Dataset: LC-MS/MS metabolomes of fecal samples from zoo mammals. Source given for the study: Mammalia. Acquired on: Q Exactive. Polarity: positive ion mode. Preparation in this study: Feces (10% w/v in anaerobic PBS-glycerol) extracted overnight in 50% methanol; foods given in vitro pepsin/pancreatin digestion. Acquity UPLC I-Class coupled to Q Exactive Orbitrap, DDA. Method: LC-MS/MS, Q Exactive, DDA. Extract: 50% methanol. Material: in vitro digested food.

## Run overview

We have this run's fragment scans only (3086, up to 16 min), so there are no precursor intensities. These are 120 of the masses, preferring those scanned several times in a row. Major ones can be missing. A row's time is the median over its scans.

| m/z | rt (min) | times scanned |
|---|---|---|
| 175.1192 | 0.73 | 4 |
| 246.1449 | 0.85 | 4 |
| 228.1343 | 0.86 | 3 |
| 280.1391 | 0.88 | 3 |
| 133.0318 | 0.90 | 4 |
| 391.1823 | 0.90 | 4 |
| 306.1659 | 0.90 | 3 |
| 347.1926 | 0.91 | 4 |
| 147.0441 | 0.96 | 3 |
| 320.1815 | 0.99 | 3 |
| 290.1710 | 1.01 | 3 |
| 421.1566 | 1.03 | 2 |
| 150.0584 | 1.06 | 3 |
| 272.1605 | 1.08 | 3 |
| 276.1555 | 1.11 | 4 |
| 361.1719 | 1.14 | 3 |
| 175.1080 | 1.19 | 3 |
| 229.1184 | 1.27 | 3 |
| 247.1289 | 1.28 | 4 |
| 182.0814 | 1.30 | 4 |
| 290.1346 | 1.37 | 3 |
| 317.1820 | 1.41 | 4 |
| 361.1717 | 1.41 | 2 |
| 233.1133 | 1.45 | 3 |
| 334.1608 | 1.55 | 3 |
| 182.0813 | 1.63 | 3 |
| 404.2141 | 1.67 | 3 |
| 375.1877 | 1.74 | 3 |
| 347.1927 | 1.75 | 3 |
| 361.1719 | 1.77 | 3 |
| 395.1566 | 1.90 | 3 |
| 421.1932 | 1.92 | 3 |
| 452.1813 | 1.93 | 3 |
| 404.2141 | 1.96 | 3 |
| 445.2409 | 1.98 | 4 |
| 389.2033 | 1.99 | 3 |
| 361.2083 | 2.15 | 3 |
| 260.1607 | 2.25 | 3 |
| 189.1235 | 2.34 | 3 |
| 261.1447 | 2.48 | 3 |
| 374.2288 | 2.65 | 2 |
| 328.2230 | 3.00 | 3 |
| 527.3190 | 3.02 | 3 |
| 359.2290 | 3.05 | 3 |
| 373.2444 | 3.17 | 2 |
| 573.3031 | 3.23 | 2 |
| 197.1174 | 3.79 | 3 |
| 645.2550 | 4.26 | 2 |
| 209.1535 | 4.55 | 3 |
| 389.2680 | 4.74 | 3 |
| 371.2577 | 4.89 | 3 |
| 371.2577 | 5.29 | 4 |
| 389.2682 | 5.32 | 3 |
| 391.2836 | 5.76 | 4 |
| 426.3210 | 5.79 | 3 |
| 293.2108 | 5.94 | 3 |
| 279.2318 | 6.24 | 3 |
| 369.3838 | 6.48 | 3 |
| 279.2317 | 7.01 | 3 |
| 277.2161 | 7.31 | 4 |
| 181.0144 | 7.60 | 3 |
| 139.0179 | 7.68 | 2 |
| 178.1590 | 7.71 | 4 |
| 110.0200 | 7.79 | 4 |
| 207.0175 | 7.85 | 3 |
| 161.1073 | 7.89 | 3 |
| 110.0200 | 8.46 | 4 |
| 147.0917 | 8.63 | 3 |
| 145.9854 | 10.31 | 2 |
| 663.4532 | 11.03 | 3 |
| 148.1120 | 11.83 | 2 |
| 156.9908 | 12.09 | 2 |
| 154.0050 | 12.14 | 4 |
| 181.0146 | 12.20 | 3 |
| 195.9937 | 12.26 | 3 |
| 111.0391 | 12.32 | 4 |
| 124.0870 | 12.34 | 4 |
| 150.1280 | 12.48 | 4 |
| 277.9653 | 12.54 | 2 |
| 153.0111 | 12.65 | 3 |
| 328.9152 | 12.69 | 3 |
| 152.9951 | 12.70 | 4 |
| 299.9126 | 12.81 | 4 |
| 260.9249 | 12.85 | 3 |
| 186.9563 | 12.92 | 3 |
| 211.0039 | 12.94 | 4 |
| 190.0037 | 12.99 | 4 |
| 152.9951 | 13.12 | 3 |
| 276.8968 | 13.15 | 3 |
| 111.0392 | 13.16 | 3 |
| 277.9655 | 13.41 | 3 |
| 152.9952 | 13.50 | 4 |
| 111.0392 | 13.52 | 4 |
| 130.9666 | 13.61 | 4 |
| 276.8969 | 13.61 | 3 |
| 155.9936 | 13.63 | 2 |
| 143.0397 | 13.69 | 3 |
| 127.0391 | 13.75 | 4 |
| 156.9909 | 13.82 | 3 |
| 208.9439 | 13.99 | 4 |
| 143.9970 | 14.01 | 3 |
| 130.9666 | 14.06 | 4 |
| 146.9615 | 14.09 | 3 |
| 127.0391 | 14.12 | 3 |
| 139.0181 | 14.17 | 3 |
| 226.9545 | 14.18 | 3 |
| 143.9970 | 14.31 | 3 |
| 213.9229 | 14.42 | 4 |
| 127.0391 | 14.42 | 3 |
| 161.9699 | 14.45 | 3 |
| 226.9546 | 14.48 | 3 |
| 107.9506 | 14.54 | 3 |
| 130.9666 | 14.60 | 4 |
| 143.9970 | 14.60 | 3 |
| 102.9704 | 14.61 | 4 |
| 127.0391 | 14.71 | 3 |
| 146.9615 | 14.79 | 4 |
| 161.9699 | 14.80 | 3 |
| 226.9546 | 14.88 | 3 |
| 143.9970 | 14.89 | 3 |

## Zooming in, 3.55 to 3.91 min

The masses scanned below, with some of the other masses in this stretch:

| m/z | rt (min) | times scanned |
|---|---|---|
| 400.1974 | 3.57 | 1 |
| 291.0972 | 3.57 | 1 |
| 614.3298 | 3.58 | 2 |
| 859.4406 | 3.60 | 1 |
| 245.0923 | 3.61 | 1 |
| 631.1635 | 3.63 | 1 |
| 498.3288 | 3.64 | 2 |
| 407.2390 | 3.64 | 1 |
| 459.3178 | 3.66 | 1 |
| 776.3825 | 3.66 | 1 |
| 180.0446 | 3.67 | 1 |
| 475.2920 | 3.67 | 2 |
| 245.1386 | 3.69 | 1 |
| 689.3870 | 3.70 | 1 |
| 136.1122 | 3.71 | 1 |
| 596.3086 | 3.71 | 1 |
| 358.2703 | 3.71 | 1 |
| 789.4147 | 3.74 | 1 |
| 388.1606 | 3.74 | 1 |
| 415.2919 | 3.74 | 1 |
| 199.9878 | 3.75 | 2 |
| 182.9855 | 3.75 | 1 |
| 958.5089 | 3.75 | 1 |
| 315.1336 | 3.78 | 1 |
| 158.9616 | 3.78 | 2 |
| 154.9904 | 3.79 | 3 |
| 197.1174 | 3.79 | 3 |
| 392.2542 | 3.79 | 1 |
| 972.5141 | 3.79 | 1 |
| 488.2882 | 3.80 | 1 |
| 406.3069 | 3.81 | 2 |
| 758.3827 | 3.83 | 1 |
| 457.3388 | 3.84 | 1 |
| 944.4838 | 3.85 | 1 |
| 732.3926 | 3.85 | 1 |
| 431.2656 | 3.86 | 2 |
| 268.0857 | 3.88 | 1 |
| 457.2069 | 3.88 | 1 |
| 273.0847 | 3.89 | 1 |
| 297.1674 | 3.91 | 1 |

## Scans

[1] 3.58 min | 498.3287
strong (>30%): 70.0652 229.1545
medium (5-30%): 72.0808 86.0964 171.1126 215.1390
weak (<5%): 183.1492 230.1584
Tentatively CCC(C)C(N)C(=O)NC(C(=O)N1CCCC1C(=O)NC(C(=O)NC(C)C(=O)O)C(C)C)C(C)C or a related isomer (C24H43N5O6, [M+H]+). (p = 0.51). Class: Polypeptides.
Annotated peaks: 70.0652 C4H8N+ | 72.0808 C4H10N+ | 86.0964 C5H12N+ | 171.1126 C8H15N2O2+ | 183.1492 C10H19N2O+ | 215.1390 C10H19N2O3+ | 229.1545 C11H21N2O3+

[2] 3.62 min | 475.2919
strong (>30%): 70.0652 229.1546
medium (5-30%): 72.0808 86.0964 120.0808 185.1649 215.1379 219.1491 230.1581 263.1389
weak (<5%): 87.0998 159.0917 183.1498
Likely formula C25H38N4O5 ([M+H]+, ion C25H39N4O5+). (p = 0.95). Class: Polypeptides.
Annotated peaks: 70.0652 C4H8N+ | 72.0808 C4H10N+ | 86.0964 C5H12N+ | 120.0808 C8H10N+ | 185.1649 C10H21N2O+ | 219.1491 C13H19N2O+ | 229.1546 C11H21N2O3+ | 263.1389 C14H19N2O3+
Chance of each structure for C25H38N4O5 [M+H]+: 13% CCC(C)C(NC(=O)C1CCCN1C(=O)C(Cc1ccccc1)NC(=O)C(N)C(C)C)C(=O)O (in silico) | 5% CC(C)CC(NC(=O)C1CCCN1C(=O)C(Cc1ccccc1)NC(=O)C(N)C(C)C)C(=O)O (in silico) | 82% something else

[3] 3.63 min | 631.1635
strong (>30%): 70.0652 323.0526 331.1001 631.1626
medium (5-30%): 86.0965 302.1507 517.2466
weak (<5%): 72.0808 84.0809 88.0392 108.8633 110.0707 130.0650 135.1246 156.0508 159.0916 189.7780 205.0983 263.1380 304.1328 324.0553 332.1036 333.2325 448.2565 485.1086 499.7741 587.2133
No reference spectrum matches. Formula: undetermined. Fragments with one fitting formula: 86.0965 C5H12N+, 72.0808 C4H10N+, 70.0652 C4H8N+. Commonly read as 86.0965 (leucine or isoleucine immonium), 70.0652 (proline immonium), though other structures fit.

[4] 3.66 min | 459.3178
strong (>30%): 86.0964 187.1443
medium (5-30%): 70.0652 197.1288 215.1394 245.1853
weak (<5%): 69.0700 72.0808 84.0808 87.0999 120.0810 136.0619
Composition C22H43N4O6+; not identified further. (p = 1.00).
Annotated peaks: 70.0652 C4H8N+ | 86.0964 C5H12N+ | 187.1443 C9H19N2O2+ | 197.1288 C10H17N2O2+ | 215.1394 C10H19N2O3+ | 245.1853 C12H25N2O3+

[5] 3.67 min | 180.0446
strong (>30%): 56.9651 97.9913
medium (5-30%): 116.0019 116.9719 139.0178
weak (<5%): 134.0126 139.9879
Likely calcium adduct ion: CaC6H10N3O+. (p = 0.94)

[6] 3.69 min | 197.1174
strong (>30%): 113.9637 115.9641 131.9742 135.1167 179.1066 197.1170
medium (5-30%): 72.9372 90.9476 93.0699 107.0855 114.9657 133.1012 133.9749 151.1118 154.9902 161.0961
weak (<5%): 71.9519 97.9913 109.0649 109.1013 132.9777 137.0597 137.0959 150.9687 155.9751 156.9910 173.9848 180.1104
Tentatively Loliolide, CC1(C)CC(O)CC2(C)OC(=O)C=C12 (C11H16O3, [M+H]+). (p = 0.69).
Annotated peaks: 93.0699 C7H9+ (loss of C4H8O3) | 107.0855 C8H11+ (loss of C3H6O3) | 133.1012 C10H13+ (loss of CH2O2 + H2O) | 135.1167 C10H15+ (loss of CH2O3) | 151.1118 C10H15O+ (loss of CH2O2) | 161.0961 C11H13O+ (loss of 2 H2O) | 179.1066 C11H15O2+ (loss of H2O) | 197.1170 C11H17O3+ (precursor)
Chance of each structure for C11H16O3 [M+H]+: 69% Loliolide, CC1(C)CC(O)CC2(C)OC(=O)C=C12 | 4% 8-hydroxy-5,5-dimethyl-4-oxatricyclo[5.2.1.02,6]decan-3-one, CC1(C)OC(=O)C2C3CC(O)C(C3)C21 | 27% something else

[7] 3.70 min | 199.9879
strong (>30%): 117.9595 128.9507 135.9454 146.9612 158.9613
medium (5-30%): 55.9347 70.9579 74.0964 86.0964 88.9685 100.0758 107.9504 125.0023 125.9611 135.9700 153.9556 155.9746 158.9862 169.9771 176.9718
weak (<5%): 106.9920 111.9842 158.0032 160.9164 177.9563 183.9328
Likely inorganic or metal-containing ion. (p = 0.80)

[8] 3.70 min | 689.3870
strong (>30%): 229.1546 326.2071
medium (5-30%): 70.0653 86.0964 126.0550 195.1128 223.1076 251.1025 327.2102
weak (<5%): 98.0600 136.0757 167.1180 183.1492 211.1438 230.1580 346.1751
Composition C34H53N6O9+; not identified further. (p = 0.95). Class: Polypeptides.
Annotated peaks: 70.0653 C4H8N+ | 86.0964 C5H12N+ | 126.0550 C6H8NO2+ | 195.1128 C10H15N2O2+ | 223.1076 C11H15N2O3+ | 229.1546 C11H21N2O3+ | 251.1025 C12H15N2O4+ | 326.2071 C16H28N3O4+

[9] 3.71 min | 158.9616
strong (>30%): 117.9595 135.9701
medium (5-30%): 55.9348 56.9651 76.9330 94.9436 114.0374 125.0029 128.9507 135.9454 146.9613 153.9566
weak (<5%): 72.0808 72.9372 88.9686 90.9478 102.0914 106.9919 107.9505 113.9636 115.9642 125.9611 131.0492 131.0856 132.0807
Likely salt cluster ion. (p = 0.80)

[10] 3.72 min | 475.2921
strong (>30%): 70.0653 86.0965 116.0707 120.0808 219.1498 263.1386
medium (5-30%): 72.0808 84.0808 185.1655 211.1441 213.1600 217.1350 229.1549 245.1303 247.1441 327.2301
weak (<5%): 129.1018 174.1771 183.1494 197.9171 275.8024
Likely formula C25H38N4O5 ([M+H]+, ion C25H39N4O5+). (p = 0.89). Class: Polypeptides. A better scan would help confirm this.
Annotated peaks: 70.0653 C4H8N+ | 72.0808 C4H10N+ | 84.0808 C5H10N+ | 86.0965 C5H12N+ | 116.0707 C5H10NO2+ | 120.0808 C8H10N+ | 183.1494 C10H19N2O+ | 185.1655 C10H21N2O+ | 211.1441 C11H19N2O2+ | 213.1600 C11H21N2O2+ | 219.1498 C13H19N2O+ | 229.1549 C11H21N2O3+ | 247.1441 C14H19N2O2+ | 263.1386 C14H19N2O3+
Chance of each structure for C25H38N4O5 [M+H]+: 11% CCC(C)C(NC(=O)C1CCCN1C(=O)C(Cc1ccccc1)NC(=O)C(N)C(C)C)C(=O)O (in silico) | 4% CC(C)CC(NC(=O)C1CCCN1C(=O)C(Cc1ccccc1)NC(=O)C(N)C(C)C)C(=O)O (in silico) | 85% something else

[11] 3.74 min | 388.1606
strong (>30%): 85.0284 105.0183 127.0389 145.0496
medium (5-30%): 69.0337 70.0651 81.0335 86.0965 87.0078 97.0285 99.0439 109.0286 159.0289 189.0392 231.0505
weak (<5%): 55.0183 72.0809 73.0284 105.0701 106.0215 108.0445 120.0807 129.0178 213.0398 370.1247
Likely formula C17H22O9 ([M+NH4]+, ion C17H26NO9+). (p = 0.99). Class: Organooxygen compounds.
Annotated peaks: 69.0337 C4H5O+ | 81.0335 C5H5O+ | 85.0284 C4H5O2+ | 87.0078 C3H3O3+ | 97.0285 C5H5O2+ | 99.0439 C5H7O2+ | 105.0183 C3H5O4+ | 105.0701 C8H9+ | 109.0286 C6H5O2+ | 127.0389 C6H7O3+ | 145.0496 C6H9O4+ | 159.0289 C6H7O5+ | 189.0392 C7H9O6+ (loss of C10H17NO3) | 231.0505 C9H11O7+ (loss of C8H15NO2)
Chance of each structure for C17H22O9 [M+NH4]+: 15% O=C(O)CC(=O)OCC1OC(OCCc2ccccc2)C(O)C(O)C1O (in silico) | 85% something else

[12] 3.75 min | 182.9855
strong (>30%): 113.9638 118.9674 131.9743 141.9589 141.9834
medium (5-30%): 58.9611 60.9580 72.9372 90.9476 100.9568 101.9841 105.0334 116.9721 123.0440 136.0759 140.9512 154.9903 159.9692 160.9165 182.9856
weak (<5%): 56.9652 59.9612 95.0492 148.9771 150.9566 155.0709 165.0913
Likely inorganic or metal-containing ion. (p = 0.80)

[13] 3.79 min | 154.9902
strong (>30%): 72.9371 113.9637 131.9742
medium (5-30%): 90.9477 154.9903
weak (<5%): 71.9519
Likely inorganic or metal-containing ion. (p = 0.80)

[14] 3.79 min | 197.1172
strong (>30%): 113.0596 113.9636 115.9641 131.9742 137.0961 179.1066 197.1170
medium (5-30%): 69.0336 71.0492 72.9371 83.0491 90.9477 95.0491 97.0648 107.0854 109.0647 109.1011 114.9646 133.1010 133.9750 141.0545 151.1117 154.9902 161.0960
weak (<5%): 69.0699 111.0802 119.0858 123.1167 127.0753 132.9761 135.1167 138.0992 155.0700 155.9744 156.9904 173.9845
Composition C11H17O3+; not identified further. (p = 0.99).
Annotated peaks: 69.0336 C4H5O+ (loss of C7H12O2) | 71.0492 C4H7O+ (loss of C7H10O2) | 83.0491 C5H7O+ (loss of C6H10O2) | 95.0491 C6H7O+ (loss of C5H10O2) | 97.0648 C6H9O+ (loss of C5H8O2) | 107.0854 C8H11+ (loss of C3H6O3) | 109.0647 C7H9O+ (loss of C4H8O2) | 109.1011 C8H13+ (loss of C3H4O3) | 113.0596 C6H9O2+ (loss of C5H8O) | 133.1010 C10H13+ (loss of CH2O2 + H2O) | 135.1167 C10H15+ (loss of CH2O3) | 137.0961 C9H13O+ (loss of C2H4O2) | 141.0545 C7H9O3+ (loss of C4H8) | 151.1117 C10H15O+ (loss of CH2O2) | 161.0960 C11H13O+ (loss of 2 H2O) | 179.1066 C11H15O2+ (loss of H2O) | 197.1170 C11H17O3+ (precursor)

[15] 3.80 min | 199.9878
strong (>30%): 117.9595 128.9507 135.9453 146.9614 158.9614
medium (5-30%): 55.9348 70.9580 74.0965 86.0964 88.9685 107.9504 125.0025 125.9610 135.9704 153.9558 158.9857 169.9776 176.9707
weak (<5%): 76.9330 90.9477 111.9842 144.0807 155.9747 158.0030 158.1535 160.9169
Likely inorganic or metal-containing ion. (p = 0.80)

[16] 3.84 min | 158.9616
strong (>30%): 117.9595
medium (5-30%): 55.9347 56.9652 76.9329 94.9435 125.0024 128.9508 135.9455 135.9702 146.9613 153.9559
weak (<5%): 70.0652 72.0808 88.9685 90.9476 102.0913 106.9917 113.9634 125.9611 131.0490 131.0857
Likely salt cluster ion. (p = 0.80)

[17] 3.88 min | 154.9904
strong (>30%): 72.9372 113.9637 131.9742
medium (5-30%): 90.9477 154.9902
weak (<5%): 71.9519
Likely inorganic or metal-containing ion. (p = 0.80)

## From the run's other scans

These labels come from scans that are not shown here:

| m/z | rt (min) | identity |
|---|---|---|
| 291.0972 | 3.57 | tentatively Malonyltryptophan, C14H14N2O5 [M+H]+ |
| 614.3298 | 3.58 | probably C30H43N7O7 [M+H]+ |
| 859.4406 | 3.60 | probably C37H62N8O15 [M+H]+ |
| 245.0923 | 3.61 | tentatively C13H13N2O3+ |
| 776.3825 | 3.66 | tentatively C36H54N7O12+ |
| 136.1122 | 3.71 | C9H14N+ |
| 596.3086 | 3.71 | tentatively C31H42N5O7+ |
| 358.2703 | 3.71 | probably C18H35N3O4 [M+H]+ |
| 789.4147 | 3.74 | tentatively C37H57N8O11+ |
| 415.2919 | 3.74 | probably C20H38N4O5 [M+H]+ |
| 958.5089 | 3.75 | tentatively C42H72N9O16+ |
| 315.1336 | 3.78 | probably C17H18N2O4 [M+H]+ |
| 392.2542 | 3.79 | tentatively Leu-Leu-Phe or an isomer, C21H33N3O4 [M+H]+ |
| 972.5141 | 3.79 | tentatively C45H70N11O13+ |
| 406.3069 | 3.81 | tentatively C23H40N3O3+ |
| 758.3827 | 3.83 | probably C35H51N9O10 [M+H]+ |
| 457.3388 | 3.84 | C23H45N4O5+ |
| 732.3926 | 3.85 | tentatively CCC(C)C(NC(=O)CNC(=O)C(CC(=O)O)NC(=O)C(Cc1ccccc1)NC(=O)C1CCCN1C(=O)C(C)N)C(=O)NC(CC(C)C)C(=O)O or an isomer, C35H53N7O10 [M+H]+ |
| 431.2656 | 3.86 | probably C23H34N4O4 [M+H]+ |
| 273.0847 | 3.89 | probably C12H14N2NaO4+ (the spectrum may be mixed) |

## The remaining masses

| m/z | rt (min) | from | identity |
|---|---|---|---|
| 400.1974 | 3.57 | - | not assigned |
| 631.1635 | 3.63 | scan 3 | not assigned |
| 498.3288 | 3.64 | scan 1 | tentatively CCC(C)C(N)C(=O)NC(C(=O)N1CCCC1C(=O)NC(C(=O)NC(C)C(=O)O)C(C)C)C(C)C or an isomer, C24H43N5O6 [M+H]+ |
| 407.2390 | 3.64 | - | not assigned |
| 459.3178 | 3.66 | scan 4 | C22H43N4O6+ |
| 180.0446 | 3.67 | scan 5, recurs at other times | probably a calcium adduct ion (perhaps background, or a peak's tail) |
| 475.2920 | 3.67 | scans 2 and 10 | probably C25H38N4O5 [M+H]+ |
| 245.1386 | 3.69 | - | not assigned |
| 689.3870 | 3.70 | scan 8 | C34H53N6O9+ |
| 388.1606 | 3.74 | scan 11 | probably C17H22O9 [M+NH4]+ |
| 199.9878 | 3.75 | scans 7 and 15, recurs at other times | probably an inorganic or metal-containing ion (perhaps background, or a peak's tail) |
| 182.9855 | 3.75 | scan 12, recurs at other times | probably an inorganic or metal-containing ion (perhaps background, or a peak's tail) |
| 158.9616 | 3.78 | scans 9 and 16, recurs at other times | probably a salt cluster ion (perhaps background, or a peak's tail) |
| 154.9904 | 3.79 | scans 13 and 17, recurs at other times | probably an inorganic or metal-containing ion (perhaps background, or a peak's tail) |
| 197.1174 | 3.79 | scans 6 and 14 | tentatively Loliolide, C11H16O3 [M+H]+ |
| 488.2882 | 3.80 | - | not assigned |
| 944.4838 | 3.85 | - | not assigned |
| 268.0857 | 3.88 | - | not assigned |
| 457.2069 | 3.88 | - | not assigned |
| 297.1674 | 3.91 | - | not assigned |